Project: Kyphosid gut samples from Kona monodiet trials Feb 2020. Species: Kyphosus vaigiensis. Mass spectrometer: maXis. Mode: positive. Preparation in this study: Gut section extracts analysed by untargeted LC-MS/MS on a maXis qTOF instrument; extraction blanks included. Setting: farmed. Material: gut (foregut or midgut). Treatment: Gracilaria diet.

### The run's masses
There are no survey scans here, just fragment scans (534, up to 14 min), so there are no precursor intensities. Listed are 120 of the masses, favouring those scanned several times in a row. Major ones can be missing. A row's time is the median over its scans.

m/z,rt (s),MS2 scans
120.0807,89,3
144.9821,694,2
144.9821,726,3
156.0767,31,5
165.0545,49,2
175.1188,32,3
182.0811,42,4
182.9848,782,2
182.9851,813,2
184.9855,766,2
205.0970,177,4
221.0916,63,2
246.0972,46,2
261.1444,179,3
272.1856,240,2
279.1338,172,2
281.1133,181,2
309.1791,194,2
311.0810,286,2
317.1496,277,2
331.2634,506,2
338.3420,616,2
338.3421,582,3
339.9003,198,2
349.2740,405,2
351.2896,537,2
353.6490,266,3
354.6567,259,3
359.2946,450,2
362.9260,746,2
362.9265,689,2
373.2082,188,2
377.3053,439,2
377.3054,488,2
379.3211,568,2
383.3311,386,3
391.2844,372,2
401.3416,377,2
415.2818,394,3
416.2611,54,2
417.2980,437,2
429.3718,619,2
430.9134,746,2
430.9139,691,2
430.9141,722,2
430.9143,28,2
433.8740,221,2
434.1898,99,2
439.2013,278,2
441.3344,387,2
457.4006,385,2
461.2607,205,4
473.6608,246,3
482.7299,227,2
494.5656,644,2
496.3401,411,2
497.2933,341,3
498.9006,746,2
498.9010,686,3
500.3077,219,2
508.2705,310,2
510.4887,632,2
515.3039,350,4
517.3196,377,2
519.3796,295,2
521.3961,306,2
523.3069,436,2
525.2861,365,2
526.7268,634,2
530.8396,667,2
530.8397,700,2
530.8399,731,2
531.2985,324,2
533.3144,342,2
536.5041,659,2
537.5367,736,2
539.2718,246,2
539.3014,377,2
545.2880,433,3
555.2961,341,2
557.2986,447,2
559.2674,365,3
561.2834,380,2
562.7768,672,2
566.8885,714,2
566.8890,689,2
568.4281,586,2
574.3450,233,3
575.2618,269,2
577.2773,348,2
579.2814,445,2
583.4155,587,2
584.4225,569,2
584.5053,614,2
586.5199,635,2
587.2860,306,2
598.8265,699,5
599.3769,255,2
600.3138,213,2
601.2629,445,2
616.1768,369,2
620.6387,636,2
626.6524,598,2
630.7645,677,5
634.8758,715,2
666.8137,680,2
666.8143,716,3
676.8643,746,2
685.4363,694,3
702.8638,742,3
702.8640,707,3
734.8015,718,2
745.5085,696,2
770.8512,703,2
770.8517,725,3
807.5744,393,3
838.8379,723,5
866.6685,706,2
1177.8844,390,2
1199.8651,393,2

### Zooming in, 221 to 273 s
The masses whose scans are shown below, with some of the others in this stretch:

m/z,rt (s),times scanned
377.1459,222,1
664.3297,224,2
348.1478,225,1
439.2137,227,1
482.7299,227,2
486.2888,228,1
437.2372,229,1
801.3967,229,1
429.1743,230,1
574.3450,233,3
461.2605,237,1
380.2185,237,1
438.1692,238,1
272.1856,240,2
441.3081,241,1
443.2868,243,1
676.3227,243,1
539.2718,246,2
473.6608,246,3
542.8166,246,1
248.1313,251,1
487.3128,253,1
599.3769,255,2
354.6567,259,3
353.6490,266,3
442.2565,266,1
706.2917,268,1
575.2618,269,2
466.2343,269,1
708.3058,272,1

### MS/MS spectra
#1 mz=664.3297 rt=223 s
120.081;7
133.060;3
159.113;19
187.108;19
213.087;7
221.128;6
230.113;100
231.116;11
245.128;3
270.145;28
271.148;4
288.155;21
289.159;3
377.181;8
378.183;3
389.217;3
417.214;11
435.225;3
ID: Ion C30H46N7O10+, likely [M+H]+ of C30H45N7O10; structure open. Estimated probability 0.97. Likely class: Peptidomimetics.
Annotated peaks:
  m/z 417.214 C21H29N4O5+
  m/z 288.155 C12H22N3O5+
  m/z 270.145 C12H20N3O4+
  m/z 230.113 C9H16N3O4+
  m/z 213.087 C9H13N2O4+
  m/z 187.108 C8H15N2O3+
  m/z 159.113 C7H15N2O2+
  m/z 120.081 C8H10N+
Ranked candidates for C30H45N7O10 [M+H]+:
  CC(C)C(NC(=O)C(N)CO)C(=O)NC(C(=O)NC(Cc1ccccc1)C(=O)N1CCCC1C(=O)NC(CC(N)=O)C(=O)O)C(C)O (in silico), p=13%
  something else, p=87%

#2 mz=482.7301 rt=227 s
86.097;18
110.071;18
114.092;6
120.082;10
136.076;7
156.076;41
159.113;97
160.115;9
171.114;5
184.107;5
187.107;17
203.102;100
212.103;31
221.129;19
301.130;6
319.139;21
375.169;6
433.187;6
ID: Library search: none. Formula: undetermined. Small ions: 159.113 C7H15N2O2+, 136.076 C8H10NO+, 114.092 C6H12NO+, 110.071 C5H8N3+. Possible markers: 110.071 (histidine immonium).

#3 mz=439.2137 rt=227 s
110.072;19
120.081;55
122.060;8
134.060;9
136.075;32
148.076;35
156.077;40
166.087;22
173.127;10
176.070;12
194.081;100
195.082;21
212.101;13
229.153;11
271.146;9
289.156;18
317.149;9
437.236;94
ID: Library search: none. Formula: undetermined. Small ions: 166.087 C9H12NO2+, 156.077 C6H10N3O2+, 122.060 C7H8NO+, 120.081 C8H10N+, 110.072 C5H8N3+. Possible markers: 120.081 (phenylalanine immonium), 110.072 (histidine immonium).

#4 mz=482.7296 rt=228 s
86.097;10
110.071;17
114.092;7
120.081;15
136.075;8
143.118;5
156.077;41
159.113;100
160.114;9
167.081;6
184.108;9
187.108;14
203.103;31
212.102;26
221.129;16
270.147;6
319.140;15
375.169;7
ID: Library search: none. Formula: undetermined. Small ions: 159.113 C7H15N2O2+, 156.077 C6H10N3O2+, 120.081 C8H10N+, 114.092 C6H12NO+, 110.071 C5H8N3+. Possible markers: 110.071 (histidine immonium).

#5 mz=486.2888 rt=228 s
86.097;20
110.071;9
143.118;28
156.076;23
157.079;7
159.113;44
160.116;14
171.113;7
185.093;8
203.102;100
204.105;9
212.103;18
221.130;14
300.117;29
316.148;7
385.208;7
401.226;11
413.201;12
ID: Tentative composition C25H44NO6S+. The call may need more than this one scan. Some main peaks are unassigned, so the spectrum may be mixed.

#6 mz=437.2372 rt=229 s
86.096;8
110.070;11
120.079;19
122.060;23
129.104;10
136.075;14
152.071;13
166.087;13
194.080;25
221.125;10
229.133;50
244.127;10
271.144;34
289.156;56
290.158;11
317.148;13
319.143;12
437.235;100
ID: Ion C19H34N4NaO6+, likely [M+Na]+ of C19H34N4O6; structure open. This ion alone may not settle the call. Estimated probability 0.84.
Annotated peaks:
  m/z 437.235 precursor
  m/z 317.148 C15H22N2NaO4+
  m/z 271.144 C16H19N2O2+
  m/z 244.127 C8H19N3NaO4+
  m/z 229.133 C14H17N2O+
  m/z 194.080 C8H10N4O2+•
  m/z 166.087 C9H12NO2+
  m/z 152.071 C8H10NO2+
  m/z 136.075 C8H10NO+
  m/z 122.060 C7H8NO+
  m/z 120.079 C6H11NNa+
  m/z 86.096 C5H12N+

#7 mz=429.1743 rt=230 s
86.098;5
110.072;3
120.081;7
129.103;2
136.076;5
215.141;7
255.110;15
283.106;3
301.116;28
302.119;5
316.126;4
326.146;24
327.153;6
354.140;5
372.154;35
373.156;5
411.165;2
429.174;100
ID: Ion C19H26N4NaO6+, likely [M+Na]+ of C19H26N4O6; structure open. Estimated probability 0.96. Likely class: Polypeptides.
Annotated peaks:
  m/z 429.174 precursor
  m/z 372.154 C17H23N3NaO5+ loss of C2H3NO
  m/z 301.116 C14H18N2NaO4+
  m/z 283.106 C14H16N2NaO3+
  m/z 255.110 C13H16N2NaO2+
  m/z 215.141 C13H20NaO+
  m/z 136.076 C8H10NO+
  m/z 120.081 C8H10N+
  m/z 110.072 C5H8N3+
Ranked candidates for C19H26N4O6 [M+Na]+:
  CC(=O)NC(C)C(=O)NC(Cc1ccccc1)C(=O)NC(C)C(=O)NCC(=O)O (in silico), p=16%
  something else, p=84%

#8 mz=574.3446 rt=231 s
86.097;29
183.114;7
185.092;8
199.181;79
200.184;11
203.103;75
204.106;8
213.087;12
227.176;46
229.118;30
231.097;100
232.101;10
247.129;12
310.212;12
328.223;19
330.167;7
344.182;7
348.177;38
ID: Ion C26H48N5O9+, likely [M+H]+ of C26H47N5O9; structure open. Estimated probability 0.99.
Annotated peaks:
  m/z 348.177 C14H26N3O7+
  m/z 344.182 C15H26N3O6+
  m/z 330.167 C14H24N3O6+
  m/z 328.223 C16H30N3O4+
  m/z 310.212 C16H28N3O3+
  m/z 247.129 C10H19N2O5+
  m/z 231.097 C9H15N2O5+
  m/z 229.118 C10H17N2O4+
  m/z 227.176 C12H23N2O2+
  m/z 213.087 C9H13N2O4+
  m/z 203.103 C8H15N2O4+
  m/z 199.181 C11H23N2O+
  m/z 185.092 C8H13N2O3+
  m/z 183.114 C9H15N2O2+
  m/z 86.097 C5H12N+

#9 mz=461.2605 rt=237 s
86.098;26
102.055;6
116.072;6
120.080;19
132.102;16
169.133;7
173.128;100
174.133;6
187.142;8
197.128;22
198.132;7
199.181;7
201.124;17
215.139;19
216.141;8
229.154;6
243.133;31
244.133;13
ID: Tentative composition C20H37N4O8+. This ion alone may not settle the call. Estimated probability 0.55.
Annotated peaks:
  m/z 244.133 C15H18NO2+
  m/z 243.133 C11H19N2O4+
  m/z 229.154 C11H21N2O3+
  m/z 215.139 C10H19N2O3+
  m/z 201.124 C9H17N2O3+
  m/z 199.181 C11H23N2O+
  m/z 197.128 C10H17N2O2+
  m/z 173.128 C8H17N2O2+
  m/z 169.133 C9H17N2O+
  m/z 132.102 C6H14NO2+
  m/z 120.080 C8H10N+
  m/z 102.055 C4H8NO2+

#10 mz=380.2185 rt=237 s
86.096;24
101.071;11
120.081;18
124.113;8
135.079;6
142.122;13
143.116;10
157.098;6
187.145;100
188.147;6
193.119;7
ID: Ion C19H30N3O5+, likely [M+H]+ of C19H29N3O5; structure open. Estimated probability 0.96.
Annotated peaks:
  m/z 193.119 C7H17N2O4+
  m/z 187.145 C9H19N2O2+
  m/z 157.098 C7H13N2O2+
  m/z 142.122 C8H16NO+
  m/z 124.113 C8H14N+
  m/z 120.081 C8H10N+
  m/z 101.071 C4H9N2O+
  m/z 86.096 C5H12N+
Ranked candidates for C19H29N3O5 [M+H]+:
  Thr-Ile-Phe, CCC(C)C(NC(=O)C(N)C(C)O)C(=O)NC(Cc1ccccc1)C(=O)O, p=44%
  Thr-Leu-Phe, CC(C)CC(NC(=O)C(N)C(C)O)C(=O)NC(Cc1ccccc1)C(=O)O, p=7%
  something else, p=49%

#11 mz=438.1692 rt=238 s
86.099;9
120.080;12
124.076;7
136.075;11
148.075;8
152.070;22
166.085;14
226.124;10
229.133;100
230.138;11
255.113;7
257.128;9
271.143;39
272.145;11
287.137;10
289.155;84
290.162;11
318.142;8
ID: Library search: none. Formula: undetermined. Small ions: 152.070 C8H10NO2+, 136.075 C8H10NO+, 124.076 C7H10NO+.

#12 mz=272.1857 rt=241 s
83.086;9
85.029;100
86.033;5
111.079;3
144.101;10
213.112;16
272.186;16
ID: Fragments are those of a acylcarnitine. Mass fits CAR 7:1, C14H25NO4, as [M+H]+.
Annotated peaks:
  m/z 272.186 precursor
  m/z 213.112 C11H17O4+ loss of C3H9N
  m/z 144.101 C7H14NO2+
  m/z 85.029 C4H5O2+
  m/z 83.086 C6H11+

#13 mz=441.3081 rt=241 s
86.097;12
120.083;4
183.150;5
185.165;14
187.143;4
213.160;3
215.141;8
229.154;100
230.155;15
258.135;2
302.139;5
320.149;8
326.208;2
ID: Ion C22H41N4O5+, likely [M+H]+ of C22H40N4O5; structure open. Estimated probability 0.95.
Annotated peaks:
  m/z 229.154 C11H21N2O3+
  m/z 185.165 C10H21N2O+
  m/z 86.097 C5H12N+

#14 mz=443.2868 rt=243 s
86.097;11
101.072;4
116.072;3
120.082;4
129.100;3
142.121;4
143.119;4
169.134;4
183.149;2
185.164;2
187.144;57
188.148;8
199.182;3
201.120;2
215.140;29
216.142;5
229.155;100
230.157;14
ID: Ion C21H39N4O6+, likely [M+H]+ of C21H38N4O6; structure open. Estimated probability 0.96.
Annotated peaks:
  m/z 229.155 C11H21N2O3+
  m/z 215.140 C10H19N2O3+
  m/z 187.144 C9H19N2O2+
  m/z 86.097 C5H12N+

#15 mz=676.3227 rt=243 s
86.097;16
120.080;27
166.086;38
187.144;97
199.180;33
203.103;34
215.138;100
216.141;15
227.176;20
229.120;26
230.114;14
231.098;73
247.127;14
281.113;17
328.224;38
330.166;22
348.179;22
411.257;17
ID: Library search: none. Formula candidates: C35H47N3NaO9+ 0.10. Small ions: 120.080 C8H10N+, 86.097 C5H12N+. Possible markers: 120.080 (phenylalanine immonium), 86.097 (leucine or isoleucine immonium).

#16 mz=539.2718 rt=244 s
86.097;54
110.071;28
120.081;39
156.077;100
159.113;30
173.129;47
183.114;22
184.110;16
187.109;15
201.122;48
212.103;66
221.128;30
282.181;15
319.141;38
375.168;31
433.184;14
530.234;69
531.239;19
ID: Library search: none. Formula: undetermined. Small ions: 159.113 C7H15N2O2+, 156.077 C6H10N3O2+, 120.081 C8H10N+, 110.071 C5H8N3+, 86.097 C5H12N+. Possible markers: 120.081 (phenylalanine immonium), 110.071 (histidine immonium).

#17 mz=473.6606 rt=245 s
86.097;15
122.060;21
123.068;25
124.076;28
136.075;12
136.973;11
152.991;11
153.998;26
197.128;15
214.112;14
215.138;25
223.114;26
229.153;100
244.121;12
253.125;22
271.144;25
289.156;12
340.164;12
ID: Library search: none. Formula: undetermined. Small ions: 136.075 C8H10NO+, 124.076 C7H10NO+, 122.060 C7H8NO+, 86.097 C5H12N+.

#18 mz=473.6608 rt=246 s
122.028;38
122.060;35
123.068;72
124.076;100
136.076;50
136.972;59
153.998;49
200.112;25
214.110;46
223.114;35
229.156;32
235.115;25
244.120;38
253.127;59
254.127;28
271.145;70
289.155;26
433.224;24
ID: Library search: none. Formula: undetermined. Small ions: 124.076 C7H10NO+, 122.060 C7H8NO+.

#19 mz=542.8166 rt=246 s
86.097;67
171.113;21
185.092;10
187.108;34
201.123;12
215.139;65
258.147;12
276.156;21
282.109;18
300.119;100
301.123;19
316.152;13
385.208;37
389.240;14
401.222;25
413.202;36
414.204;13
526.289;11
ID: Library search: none. Formula: undetermined. Small ions: 171.113 C8H15N2O2+, 86.097 C5H12N+. Possible markers: 86.097 (leucine or isoleucine immonium).

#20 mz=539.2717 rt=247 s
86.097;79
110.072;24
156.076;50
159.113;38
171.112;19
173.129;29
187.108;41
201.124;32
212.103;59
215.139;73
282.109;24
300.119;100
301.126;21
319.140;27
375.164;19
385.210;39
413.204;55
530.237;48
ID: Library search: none. Formula: undetermined. Small ions: 159.113 C7H15N2O2+, 110.072 C5H8N3+, 86.097 C5H12N+. Possible markers: 110.072 (histidine immonium), 86.097 (leucine or isoleucine immonium).

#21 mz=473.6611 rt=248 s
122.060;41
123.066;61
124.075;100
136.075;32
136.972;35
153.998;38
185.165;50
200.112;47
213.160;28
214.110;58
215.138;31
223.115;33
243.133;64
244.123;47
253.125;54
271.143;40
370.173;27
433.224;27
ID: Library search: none. Formula: undetermined. Small ions: 136.075 C8H10NO+, 124.075 C7H10NO+, 123.066 C5H7N4+, 122.060 C7H8NO+. Possible markers: 136.075 (tyrosine immonium).

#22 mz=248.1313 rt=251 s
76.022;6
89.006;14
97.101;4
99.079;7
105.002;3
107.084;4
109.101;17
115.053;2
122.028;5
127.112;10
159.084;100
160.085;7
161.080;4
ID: Composition C11H22NO3S+; not identified further. Estimated probability 0.97. Likely class: Carboxylic acids and derivatives.
Annotated peaks:
  m/z 159.084 C8H15OS+ loss of C3H7NO2
  m/z 127.112 C8H15O+
  m/z 122.028 C3H8NO2S+
  m/z 109.101 C8H13+
  m/z 97.101 C7H13+
  m/z 89.006 C3H5OS+
  m/z 76.022 C2H6NS+

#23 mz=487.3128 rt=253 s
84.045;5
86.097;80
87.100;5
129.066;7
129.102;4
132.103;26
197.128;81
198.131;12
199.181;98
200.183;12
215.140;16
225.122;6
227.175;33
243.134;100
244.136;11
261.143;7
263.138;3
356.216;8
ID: Ion C23H43N4O7+, likely [M+H]+ of C23H42N4O7; structure open. Estimated probability 0.99.
Annotated peaks:
  m/z 243.134 C11H19N2O4+
  m/z 227.175 C12H23N2O2+
  m/z 199.181 C11H23N2O+
  m/z 197.128 C10H17N2O2+
  m/z 132.103 C6H14NO2+
  m/z 129.102 C6H13N2O+
  m/z 129.066 C5H9N2O2+
  m/z 86.097 C5H12N+
  m/z 84.045 C4H6NO+

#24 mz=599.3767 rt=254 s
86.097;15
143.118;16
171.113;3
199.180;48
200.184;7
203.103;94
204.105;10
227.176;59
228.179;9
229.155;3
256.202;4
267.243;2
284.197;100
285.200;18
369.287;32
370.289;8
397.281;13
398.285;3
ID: Ion C28H51N6O8+, likely [M+H]+ of C28H50N6O8; structure open. Estimated probability 0.84. Likely class: Polypeptides.
Annotated peaks:
  m/z 369.287 C19H37N4O3+
  m/z 284.197 C14H26N3O3+
  m/z 227.176 C12H23N2O2+
  m/z 203.103 C8H15N2O4+
  m/z 199.180 C11H23N2O+
  m/z 143.118 C7H15N2O+
  m/z 86.097 C5H12N+

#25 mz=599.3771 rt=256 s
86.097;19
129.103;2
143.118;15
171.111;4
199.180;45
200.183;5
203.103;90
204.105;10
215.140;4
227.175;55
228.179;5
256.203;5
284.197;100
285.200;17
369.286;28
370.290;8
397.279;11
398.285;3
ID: Ion C28H51N6O8+, likely [M+H]+ of C28H50N6O8; structure open. Estimated probability 0.84. Likely class: Polypeptides.
Annotated peaks:
  m/z 397.279 C19H41O8+
  m/z 369.286 C19H37N4O3+
  m/z 284.197 C14H26N3O3+
  m/z 227.175 C12H23N2O2+
  m/z 203.103 C8H15N2O4+
  m/z 199.180 C11H23N2O+
  m/z 143.118 C7H15N2O+
  m/z 86.097 C5H12N+

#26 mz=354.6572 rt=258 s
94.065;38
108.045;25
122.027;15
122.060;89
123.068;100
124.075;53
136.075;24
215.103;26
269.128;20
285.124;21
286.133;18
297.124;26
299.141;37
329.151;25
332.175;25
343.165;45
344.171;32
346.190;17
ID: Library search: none. Formula: undetermined. Small ions: 136.075 C8H10NO+, 122.060 C7H8NO+, 94.065 C6H8N+. Possible markers: 136.075 (tyrosine immonium).

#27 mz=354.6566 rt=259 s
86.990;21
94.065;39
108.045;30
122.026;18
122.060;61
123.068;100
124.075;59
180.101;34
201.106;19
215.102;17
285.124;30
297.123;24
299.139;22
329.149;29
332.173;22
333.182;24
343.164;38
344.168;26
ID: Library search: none. Formula: undetermined. Small ions: 122.060 C7H8NO+, 108.045 C6H6NO+, 94.065 C6H8N+.

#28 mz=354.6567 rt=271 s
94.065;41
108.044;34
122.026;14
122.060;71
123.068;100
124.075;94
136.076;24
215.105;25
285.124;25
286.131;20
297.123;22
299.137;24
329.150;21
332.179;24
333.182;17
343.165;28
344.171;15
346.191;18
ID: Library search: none. Formula: undetermined. Small ions: 136.076 C8H10NO+, 122.060 C7H8NO+, 108.044 C6H6NO+, 94.065 C6H8N+. Possible markers: 136.076 (tyrosine immonium).

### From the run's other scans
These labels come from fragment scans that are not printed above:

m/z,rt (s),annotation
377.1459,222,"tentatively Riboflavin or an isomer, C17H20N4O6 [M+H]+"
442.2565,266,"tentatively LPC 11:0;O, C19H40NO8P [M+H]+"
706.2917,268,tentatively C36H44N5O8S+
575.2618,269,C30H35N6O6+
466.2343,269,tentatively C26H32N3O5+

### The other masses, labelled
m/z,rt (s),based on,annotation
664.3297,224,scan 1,probably C30H45N7O10 [M+H]+
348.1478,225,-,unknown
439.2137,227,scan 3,unknown
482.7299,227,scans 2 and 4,unknown
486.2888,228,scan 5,tentatively C25H44NO6S+ (the spectrum may be mixed)
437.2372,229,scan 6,probably C19H34N4O6 [M+Na]+
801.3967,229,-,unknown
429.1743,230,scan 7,probably C19H26N4O6 [M+Na]+
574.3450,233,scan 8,probably C26H47N5O9 [M+H]+
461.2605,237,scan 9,tentatively C20H37N4O8+
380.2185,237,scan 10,probably C19H29N3O5 [M+H]+
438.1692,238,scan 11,unknown
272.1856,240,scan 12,"CAR 7:1, C14H25NO4 [M+H]+"
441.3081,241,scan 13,probably C22H40N4O5 [M+H]+
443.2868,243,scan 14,probably C21H38N4O6 [M+H]+
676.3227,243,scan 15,unknown
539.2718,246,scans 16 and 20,unknown
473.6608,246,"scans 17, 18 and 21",unknown
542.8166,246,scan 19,unknown
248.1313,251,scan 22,C11H22NO3S+
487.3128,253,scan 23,probably C23H42N4O7 [M+H]+
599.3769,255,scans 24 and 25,probably C28H50N6O8 [M+H]+
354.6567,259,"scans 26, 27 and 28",unknown
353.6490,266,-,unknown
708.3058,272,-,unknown